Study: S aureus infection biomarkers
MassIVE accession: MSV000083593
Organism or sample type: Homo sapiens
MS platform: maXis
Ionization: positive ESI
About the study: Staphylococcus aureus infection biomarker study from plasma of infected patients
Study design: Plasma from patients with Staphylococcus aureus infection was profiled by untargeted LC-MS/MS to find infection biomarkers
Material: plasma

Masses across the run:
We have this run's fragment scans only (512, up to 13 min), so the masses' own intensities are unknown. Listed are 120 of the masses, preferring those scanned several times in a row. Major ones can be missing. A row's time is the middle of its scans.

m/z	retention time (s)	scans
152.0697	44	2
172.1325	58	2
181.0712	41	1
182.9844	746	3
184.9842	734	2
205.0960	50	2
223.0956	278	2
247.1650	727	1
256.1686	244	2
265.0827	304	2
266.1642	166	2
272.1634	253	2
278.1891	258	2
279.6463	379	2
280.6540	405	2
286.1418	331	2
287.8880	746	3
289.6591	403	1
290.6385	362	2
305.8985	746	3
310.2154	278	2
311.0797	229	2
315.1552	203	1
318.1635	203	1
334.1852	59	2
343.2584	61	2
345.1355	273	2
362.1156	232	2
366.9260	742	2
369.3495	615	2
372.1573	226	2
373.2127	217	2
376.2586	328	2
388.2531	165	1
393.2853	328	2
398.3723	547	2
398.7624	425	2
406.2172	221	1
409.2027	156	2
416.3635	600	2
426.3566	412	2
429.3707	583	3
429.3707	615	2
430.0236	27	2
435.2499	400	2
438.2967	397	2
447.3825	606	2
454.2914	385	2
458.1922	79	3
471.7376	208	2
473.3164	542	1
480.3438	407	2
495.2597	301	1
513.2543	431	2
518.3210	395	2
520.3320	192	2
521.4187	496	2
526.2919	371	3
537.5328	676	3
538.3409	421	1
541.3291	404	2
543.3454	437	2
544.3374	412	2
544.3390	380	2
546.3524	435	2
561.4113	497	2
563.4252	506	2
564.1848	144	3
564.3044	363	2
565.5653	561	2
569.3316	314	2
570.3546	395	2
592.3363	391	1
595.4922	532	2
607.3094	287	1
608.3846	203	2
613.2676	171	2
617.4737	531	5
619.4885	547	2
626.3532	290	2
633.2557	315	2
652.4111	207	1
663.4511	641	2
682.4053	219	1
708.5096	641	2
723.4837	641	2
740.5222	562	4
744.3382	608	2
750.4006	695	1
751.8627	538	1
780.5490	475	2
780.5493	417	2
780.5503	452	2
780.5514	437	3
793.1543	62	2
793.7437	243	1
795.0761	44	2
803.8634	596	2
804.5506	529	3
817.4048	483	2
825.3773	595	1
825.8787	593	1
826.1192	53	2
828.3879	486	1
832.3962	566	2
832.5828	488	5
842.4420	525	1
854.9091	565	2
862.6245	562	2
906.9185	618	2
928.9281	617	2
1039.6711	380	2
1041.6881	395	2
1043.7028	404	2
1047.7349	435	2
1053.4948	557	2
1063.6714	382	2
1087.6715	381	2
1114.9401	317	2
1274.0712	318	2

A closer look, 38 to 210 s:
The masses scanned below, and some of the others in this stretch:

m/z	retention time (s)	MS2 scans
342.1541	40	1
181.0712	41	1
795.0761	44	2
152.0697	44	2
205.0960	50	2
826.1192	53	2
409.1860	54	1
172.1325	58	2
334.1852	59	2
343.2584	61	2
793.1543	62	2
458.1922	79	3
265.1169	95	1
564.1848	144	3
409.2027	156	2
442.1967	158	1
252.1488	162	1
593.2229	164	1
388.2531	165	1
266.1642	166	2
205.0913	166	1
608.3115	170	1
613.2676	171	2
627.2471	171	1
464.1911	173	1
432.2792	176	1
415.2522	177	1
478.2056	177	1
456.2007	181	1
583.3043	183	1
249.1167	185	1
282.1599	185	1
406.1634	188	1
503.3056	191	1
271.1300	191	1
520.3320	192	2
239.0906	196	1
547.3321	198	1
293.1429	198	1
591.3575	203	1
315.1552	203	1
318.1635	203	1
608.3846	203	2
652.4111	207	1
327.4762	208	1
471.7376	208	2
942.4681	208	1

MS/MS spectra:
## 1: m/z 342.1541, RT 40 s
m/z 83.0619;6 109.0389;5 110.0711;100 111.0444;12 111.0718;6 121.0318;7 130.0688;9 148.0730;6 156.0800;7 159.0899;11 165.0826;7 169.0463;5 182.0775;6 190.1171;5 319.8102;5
The ion is C17H20N5O3+. Confidence 0.97. Class: Carboxylic acids and derivatives.
Peaks:
109.0389 = C5H5N2O+
110.0711 = C5H8N3+
111.0444 = C6H7O2+
156.0800 = C11H10N+ loss of C6H10N4O3
159.0899 = C10H11N2+ loss of C7H9N3O3

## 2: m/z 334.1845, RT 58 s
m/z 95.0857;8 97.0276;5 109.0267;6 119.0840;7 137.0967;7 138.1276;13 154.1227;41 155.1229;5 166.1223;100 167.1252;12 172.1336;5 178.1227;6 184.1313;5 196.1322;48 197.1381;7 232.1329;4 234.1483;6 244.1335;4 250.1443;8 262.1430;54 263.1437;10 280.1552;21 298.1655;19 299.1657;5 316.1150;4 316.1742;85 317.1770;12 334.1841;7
C15H28NO7+; most likely C15H27NO7 as [M+H]+. No structure assigned. Confidence 0.90.
Peaks:
95.0857 = C7H11+
97.0276 = C5H5O2+
109.0267 = C6H5O2+
119.0840 = C9H11+
138.1276 = C9H16N+ loss of C6H12O7
154.1227 = C9H16NO+ loss of C6H12O6
166.1223 = C10H16NO+ loss of C5H12O6
172.1336 = C9H18NO2+ loss of C6H10O5
178.1227 = C11H16NO+
184.1313 = C10H18NO2+ loss of C5H10O5
196.1322 = C11H18NO2+ loss of C4H10O5
234.1483 = C14H20NO2+
250.1443 = C14H20NO3+
262.1430 = C15H20NO3+
298.1655 = C15H24NO5+ loss of 2 H2O
316.1742 = C15H26NO6+ loss of H2O
334.1841 = precursor

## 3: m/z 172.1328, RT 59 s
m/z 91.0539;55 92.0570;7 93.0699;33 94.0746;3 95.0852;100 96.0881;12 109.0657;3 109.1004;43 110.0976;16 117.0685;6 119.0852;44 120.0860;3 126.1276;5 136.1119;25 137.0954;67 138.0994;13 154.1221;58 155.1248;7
[M+H]+ of gabapentin (C9H17NO2); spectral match. NCC1(CC(=O)O)CCCCC1 A positional isomer or stereoisomer could give the same spectrum. Compound class: Organic acids and derivatives / Carboxylic acids and derivatives.
Peaks:
91.0539 = C7H7+
93.0699 = C7H9+
95.0852 = C7H11+ loss of C2H7NO2
109.1004 = C8H13+ loss of CH5NO2
119.0852 = C9H11+ loss of 2 H2O + NH3
126.1276 = C8H16N+ loss of CH2O2
136.1119 = C9H14N+ loss of 2 H2O
137.0954 = C9H13O+ loss of H2O + NH3
154.1221 = C9H16NO+ loss of H2O

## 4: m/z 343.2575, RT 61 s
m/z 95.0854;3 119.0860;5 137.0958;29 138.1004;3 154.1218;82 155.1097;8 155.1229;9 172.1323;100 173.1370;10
Appears at about the same time as scan 3, and together they fit one molecule, C9H17NO2, as [M+H]+ there and [2M+H]+ here. That would make the ion C18H35N2O4+.
Peaks:
119.0860 = C9H11+
137.0958 = C9H13O+
154.1218 = C9H16NO+ loss of C9H19NO3
172.1323 = C9H18NO2+ loss of C9H17NO2

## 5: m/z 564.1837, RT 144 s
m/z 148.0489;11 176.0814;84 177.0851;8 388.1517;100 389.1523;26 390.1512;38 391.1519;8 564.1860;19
C25H31ClN5O8+; most likely C25H30ClN5O8 as [M+H]+. No structure assigned. Confidence 0.98. Class: Diazinanes.
Chance of each structure for C25H30ClN5O8 [M+H]+:
O=C(O)C1OC(Oc2ccc(N3CCN(CCCn4nc5ccccn5c4=O)CC3)cc2Cl)C(O)C(O)C1O (in silico): 21%
something else: 79%
Peaks:
148.0489 = C7H6N3O+
176.0814 = C9H10N3O+
388.1517 = C19H23ClN5O2+ loss of C6H8O6
564.1860 = precursor

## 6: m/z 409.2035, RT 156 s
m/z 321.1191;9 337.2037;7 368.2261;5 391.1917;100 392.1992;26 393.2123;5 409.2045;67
Mass differences fit H2O to 391.1917. Formula candidates: C25H30ClN2O+ 0.46. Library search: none.

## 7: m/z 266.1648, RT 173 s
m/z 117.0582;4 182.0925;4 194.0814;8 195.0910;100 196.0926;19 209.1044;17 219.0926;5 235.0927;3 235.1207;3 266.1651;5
Formula: undetermined. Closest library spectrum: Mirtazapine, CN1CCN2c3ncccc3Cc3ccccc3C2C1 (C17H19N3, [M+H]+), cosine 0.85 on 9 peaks; too weak to name it.

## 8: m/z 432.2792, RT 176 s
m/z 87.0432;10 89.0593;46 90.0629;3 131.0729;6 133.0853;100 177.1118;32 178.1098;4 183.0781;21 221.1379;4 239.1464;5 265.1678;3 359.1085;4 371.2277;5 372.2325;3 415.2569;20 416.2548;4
[M+NH4]+ of C18H38O10, probably Nonaethylene glycol, OCCOCCOCCOCCOCCOCCOCCOCCOCCO. Confidence 0.85. Class: Organooxygen compounds.
Chance of each structure for C18H38O10 [M+NH4]+:
Nonaethylene glycol, OCCOCCOCCOCCOCCOCCOCCOCCOCCO: 85%
something else: 15%
Peaks:
87.0432 = C4H7O2+
89.0593 = C4H9O2+ (piece *CCOCCO)
133.0853 = C6H13O3+ (piece *CCOCCOCCO)
177.1118 = C8H17O4+ (piece *CCOCCOCCOCCO)
221.1379 = C10H21O5+ (piece *CCOCCOCCOCCOCCO)
239.1464 = C10H23O6+ (piece *OCCOCCOCCOCCOCCO)
371.2277 = C16H35O9+ (piece *OCCOCCOCCOCCOCCOCCOCCOCCO)

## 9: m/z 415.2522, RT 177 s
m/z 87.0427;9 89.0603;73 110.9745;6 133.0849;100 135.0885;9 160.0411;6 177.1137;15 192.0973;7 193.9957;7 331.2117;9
Comes out with scan 8, and the two masses fit one molecule, C18H38O10, as [M+NH4]+ there and [M+H]+ here. C18H38O10, seen as [M+H]+; assigned to Nonaethylene glycol, OCCOCCOCCOCCOCCOCCOCCOCCOCCO. Confidence 0.90. Class: Organooxygen compounds.
Chance of each structure for C18H38O10 [M+H]+:
Nonaethylene glycol, OCCOCCOCCOCCOCCOCCOCCOCCOCCO: 90%
something else: 10%
Peaks:
87.0427 = C4H7O2+
89.0603 = C4H9O2+ (piece *CCOCCO)
133.0849 = C6H13O3+ (piece *CCOCCOCCO)
331.2117 = C17H31O6+

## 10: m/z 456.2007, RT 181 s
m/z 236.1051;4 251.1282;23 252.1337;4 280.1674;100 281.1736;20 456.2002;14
Mass differences fit C6H8O6 to 280.1674. Formula candidates: C22H34NO7S+ 0.14. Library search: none.

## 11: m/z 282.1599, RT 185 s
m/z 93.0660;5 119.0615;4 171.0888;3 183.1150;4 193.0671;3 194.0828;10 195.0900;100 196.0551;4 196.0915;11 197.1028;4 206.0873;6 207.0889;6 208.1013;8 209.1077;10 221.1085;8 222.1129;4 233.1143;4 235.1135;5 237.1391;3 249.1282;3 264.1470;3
C17H20N3O+; most likely C17H19N3O as [M+H]+. No structure assigned. Confidence 0.76.
Chance of each structure for C17H19N3O [M+H]+:
Mirtazapine-N-oxide, C[N+]1([O-])CCN2c3ncccc3Cc3ccccc3C2C1: 48%
CC12CCC(C(N)=O)(c3nc4ccccc4nc31)C2(C)C: 4%
something else: 48%
Peaks:
194.0828 = C13H10N2+•
195.0900 = C13H11N2+ loss of C4H9NO
209.1077 = C14H13N2+ loss of C3H7NO

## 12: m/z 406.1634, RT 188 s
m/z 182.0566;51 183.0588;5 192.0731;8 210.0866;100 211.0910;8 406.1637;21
Ion formula probably C19H25ClN5O3+. Confidence 0.57.
Peaks:
182.0566 = C6H13ClNO3+
406.1637 = precursor

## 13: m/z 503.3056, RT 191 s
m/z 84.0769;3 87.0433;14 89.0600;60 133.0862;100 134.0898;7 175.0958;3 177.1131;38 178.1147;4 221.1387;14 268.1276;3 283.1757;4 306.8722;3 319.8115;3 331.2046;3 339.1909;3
C22H46O12, seen as [M+H]+. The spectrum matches undecaethylene glycol, OCCOCCOCCOCCOCCOCCOCCOCCOCCOCCOCCO (MSI level 2). Stereochemistry is not determined. Belongs to Organooxygen compounds.
Peaks:
87.0433 = C4H7O2+
89.0600 = C4H9O2+ (piece *CCOCCO)
133.0862 = C6H13O3+ (piece *CCOCCOCCO)
175.0958 = C8H15O4+
221.1387 = C10H21O5+ (piece *CCOCCOCCOCCOCCO)
283.1757 = C12H27O7+ (piece *OCCOCCOCCOCCOCCOCCO)

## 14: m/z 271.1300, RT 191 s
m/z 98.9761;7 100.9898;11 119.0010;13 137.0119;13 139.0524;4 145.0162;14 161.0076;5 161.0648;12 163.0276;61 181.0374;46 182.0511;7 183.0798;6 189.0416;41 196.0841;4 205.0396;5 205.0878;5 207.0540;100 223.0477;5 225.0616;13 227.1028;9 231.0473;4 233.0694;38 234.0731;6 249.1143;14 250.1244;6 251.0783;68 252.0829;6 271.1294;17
Probably not a sample metabolite as such: calcium adduct ion, CaC9H24N2O3Na+. Confidence 0.55.

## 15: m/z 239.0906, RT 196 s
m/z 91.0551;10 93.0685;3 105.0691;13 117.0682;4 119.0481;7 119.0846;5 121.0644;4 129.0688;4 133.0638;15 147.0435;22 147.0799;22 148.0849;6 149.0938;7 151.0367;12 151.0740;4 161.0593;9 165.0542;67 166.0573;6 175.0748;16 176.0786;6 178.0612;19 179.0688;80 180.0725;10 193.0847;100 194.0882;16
C12H15O5+; most likely C12H14O5 as [M+H]+. No structure assigned. Confidence 0.97.
Peaks:
105.0691 = C8H9+ loss of C4H6O5
119.0481 = C8H7O+ loss of C4H8O4
119.0846 = C9H11+ loss of C3H4O5
129.0688 = C10H9+ loss of C2H6O5
133.0638 = C9H9O+ loss of C3H6O4
147.0435 = C9H7O2+ loss of C3H8O3
147.0799 = C10H11O+ loss of C2H4O4
161.0593 = C10H9O2+ loss of C2H6O3
165.0542 = C9H9O3+ loss of C3H6O2
175.0748 = C11H11O2+ loss of CH2O2 + H2O
178.0612 = C10H10O3+•
179.0688 = C10H11O3+ loss of C2H4O2
193.0847 = C11H13O3+ loss of CH2O2

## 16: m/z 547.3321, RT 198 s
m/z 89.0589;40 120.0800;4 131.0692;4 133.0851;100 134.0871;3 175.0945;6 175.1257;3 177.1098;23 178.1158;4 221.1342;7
[M+H]+ of C24H50O13; best candidate, uncertain: dodecaethylene glycol, OCCOCCOCCOCCOCCOCCOCCOCCOCCOCCOCCOCCO. Confidence 0.69. Class: Organooxygen compounds.
Chance of each structure for C24H50O13 [M+H]+:
dodecaethylene glycol, OCCOCCOCCOCCOCCOCCOCCOCCOCCOCCOCCOCCO: 69%
something else: 31%
Peaks:
89.0589 = C4H9O2+
131.0692 = C6H11O3+
133.0851 = C6H13O3+
175.0945 = C8H15O4+

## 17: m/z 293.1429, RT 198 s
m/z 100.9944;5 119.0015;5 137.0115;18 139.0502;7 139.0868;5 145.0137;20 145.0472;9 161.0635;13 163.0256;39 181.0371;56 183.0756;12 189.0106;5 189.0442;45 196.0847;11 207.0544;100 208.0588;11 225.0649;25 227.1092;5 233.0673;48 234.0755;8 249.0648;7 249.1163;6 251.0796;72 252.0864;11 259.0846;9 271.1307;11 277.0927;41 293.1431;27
Probably not a sample metabolite as such: calcium adduct ion, CaC10H27N3O2S+. Confidence 0.58.

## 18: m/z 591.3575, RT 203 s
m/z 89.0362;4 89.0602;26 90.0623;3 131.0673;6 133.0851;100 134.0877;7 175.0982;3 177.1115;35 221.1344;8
[M+H]+ of C26H54O14, probably HO-PEG13-OH, OCCOCCOCCOCCOCCOCCOCCOCCOCCOCCOCCOCCOCCO. A better scan would help confirm this. Confidence 0.79.
Chance of each structure for C26H54O14 [M+H]+:
HO-PEG13-OH, OCCOCCOCCOCCOCCOCCOCCOCCOCCOCCOCCOCCOCCO: 79%
something else: 21%
Peaks:
89.0602 = C4H9O2+ (piece *CCOCCO)
133.0851 = C6H13O3+ (piece *CCOCCOCCO)
177.1115 = C8H17O4+ (piece *CCOCCOCCOCCO)

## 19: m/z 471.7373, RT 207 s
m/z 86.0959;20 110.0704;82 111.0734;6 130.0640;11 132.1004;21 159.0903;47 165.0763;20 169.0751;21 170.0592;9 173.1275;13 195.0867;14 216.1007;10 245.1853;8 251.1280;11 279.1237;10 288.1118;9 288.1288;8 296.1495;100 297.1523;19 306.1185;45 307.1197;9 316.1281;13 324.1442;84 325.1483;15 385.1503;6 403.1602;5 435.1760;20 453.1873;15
Small ions: 159.0903 C10H11N2+, 130.0640 C9H8N+, 86.0959 C5H12N+. Possible markers: 159.0903 (tryptophan immonium), 86.0959 (leucine or isoleucine immonium). Formula: undetermined. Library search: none.

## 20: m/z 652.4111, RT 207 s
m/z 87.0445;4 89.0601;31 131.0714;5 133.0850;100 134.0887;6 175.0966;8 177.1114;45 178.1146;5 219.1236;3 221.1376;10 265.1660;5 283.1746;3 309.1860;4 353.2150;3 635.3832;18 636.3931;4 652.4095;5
[M+NH4]+ of C28H58O15, probably HO-PEG14-OH, OCCOCCOCCOCCOCCOCCOCCOCCOCCOCCOCCOCCOCCOCCO. Confidence 0.86. Class: Organooxygen compounds.
Chance of each structure for C28H58O15 [M+NH4]+:
HO-PEG14-OH, OCCOCCOCCOCCOCCOCCOCCOCCOCCOCCOCCOCCOCCOCCO: 86%
something else: 14%
Peaks:
87.0445 = C4H7O2+
89.0601 = C4H9O2+ (piece *CCOCCO)
133.0850 = C6H13O3+ (piece *CCOCCOCCO)
175.0966 = C8H15O4+
177.1114 = C8H17O4+ (piece *CCOCCOCCOCCO)
221.1376 = C10H21O5+ (piece *CCOCCOCCOCCOCCO)
635.3832 = C28H59O15+ loss of NH3
652.4095 = precursor

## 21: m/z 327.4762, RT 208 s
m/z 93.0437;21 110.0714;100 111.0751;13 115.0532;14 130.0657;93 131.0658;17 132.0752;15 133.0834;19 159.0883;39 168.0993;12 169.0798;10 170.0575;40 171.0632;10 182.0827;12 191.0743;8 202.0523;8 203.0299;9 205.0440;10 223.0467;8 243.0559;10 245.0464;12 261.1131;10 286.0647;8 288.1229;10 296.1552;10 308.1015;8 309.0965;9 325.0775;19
Small ions: 115.0532 C9H7+, 93.0437 C5H5N2+. Formula: undetermined. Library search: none.

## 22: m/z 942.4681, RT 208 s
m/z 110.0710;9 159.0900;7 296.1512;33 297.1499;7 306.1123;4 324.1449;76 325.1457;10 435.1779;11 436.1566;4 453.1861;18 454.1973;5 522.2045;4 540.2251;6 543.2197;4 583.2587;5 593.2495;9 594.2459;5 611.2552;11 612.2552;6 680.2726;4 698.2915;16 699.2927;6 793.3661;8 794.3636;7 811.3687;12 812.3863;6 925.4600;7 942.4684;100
[M+H]+ of C43H63N11O13; probably CC(C)CC(NC(=O)C(CC(C)C)NC(=O)C(CO)NC(=O)C(C)NC(=O)C(CO)NC(=O)C(CCC(=O)O)NC(=O)C(Cc1c[nH]c2ccccc12)NC(=O)C(N)Cc1cnc[nH]1)C(=O)O or a near isomer. Confidence 0.72. Class: Polypeptides.
Peaks:
110.0710 = C5H8N3+
159.0900 = C10H11N2+
942.4684 = precursor

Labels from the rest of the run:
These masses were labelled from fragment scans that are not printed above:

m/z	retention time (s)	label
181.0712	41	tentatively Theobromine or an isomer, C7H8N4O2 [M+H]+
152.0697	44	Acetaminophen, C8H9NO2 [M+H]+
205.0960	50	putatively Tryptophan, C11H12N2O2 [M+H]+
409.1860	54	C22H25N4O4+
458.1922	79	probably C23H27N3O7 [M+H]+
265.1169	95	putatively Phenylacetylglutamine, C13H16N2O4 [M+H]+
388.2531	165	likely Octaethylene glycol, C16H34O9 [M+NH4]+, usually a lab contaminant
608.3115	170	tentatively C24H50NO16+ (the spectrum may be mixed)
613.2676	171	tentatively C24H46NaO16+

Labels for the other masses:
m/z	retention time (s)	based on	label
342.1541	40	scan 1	C17H20N5O3+
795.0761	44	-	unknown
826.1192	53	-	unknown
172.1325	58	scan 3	putatively gabapentin, C9H17NO2 [M+H]+
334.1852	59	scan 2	probably C15H27NO7 [M+H]+
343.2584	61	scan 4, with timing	probably [2M+H]+ of the molecule that gives 172.1325 (putatively gabapentin)
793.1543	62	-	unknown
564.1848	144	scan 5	probably C25H30ClN5O8 [M+H]+
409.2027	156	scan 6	unknown
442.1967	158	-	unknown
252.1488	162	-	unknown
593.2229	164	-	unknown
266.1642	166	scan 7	unknown
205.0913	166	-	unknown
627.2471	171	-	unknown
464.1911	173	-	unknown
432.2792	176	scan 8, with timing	probably [M+NH4]+ of the molecule that gives 415.2522 (Nonaethylene glycol), usually a lab contaminant
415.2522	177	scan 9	Nonaethylene glycol, C18H38O10 [M+H]+, usually a lab contaminant
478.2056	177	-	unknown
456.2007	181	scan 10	unknown
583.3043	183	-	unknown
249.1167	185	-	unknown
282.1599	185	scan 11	probably C17H19N3O [M+H]+
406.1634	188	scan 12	tentatively C19H25ClN5O3+
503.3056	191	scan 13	putatively undecaethylene glycol, C22H46O12 [M+H]+, usually a lab contaminant
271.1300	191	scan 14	probably a calcium adduct ion
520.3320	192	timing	probably [M+NH4]+ of the molecule that gives 503.3056 (putatively undecaethylene glycol), usually a lab contaminant
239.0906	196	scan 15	probably C12H14O5 [M+H]+
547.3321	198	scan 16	tentatively dodecaethylene glycol, C24H50O13 [M+H]+, usually a lab contaminant
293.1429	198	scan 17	probably a calcium adduct ion
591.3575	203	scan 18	likely HO-PEG13-OH, C26H54O14 [M+H]+, usually a lab contaminant
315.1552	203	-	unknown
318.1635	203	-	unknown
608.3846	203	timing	probably [M+NH4]+ of the molecule that gives 591.3575 (likely HO-PEG13-OH), usually a lab contaminant
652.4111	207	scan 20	likely HO-PEG14-OH, C28H58O15 [M+NH4]+, usually a lab contaminant
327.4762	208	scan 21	unknown
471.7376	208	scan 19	unknown
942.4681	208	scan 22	likely CC(C)CC(NC(=O)C(CC(C)C)NC(=O)C(CO)NC(=O)C(C)NC(=O)C(CO)NC(=O)C(CCC(=O)O)NC(=O)C(Cc1c[nH]c2ccccc12)NC(=O)C(N)Cc1cnc[nH]1)C(=O)O or an isomer, C43H63N11O13 [M+H]+

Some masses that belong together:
- At 58 s, 2 masses probably come from one molecule, putatively gabapentin (C9H17NO2): 172.1325 [M+H]+ and 343.2584 [2M+H]+.
- At 177 s, 2 masses probably come from one molecule, Nonaethylene glycol (C18H38O10), usually a lab contaminant: 415.2522 [M+H]+ and 432.2792 [M+NH4]+.
- At 191 s, 2 masses probably come from one molecule, putatively undecaethylene glycol (C22H46O12), usually a lab contaminant: 503.3056 [M+H]+ and 520.3320 [M+NH4]+.
- At 203 s, 2 masses probably come from one molecule, likely HO-PEG13-OH (C26H54O14), usually a lab contaminant: 591.3575 [M+H]+ and 608.3846 [M+NH4]+.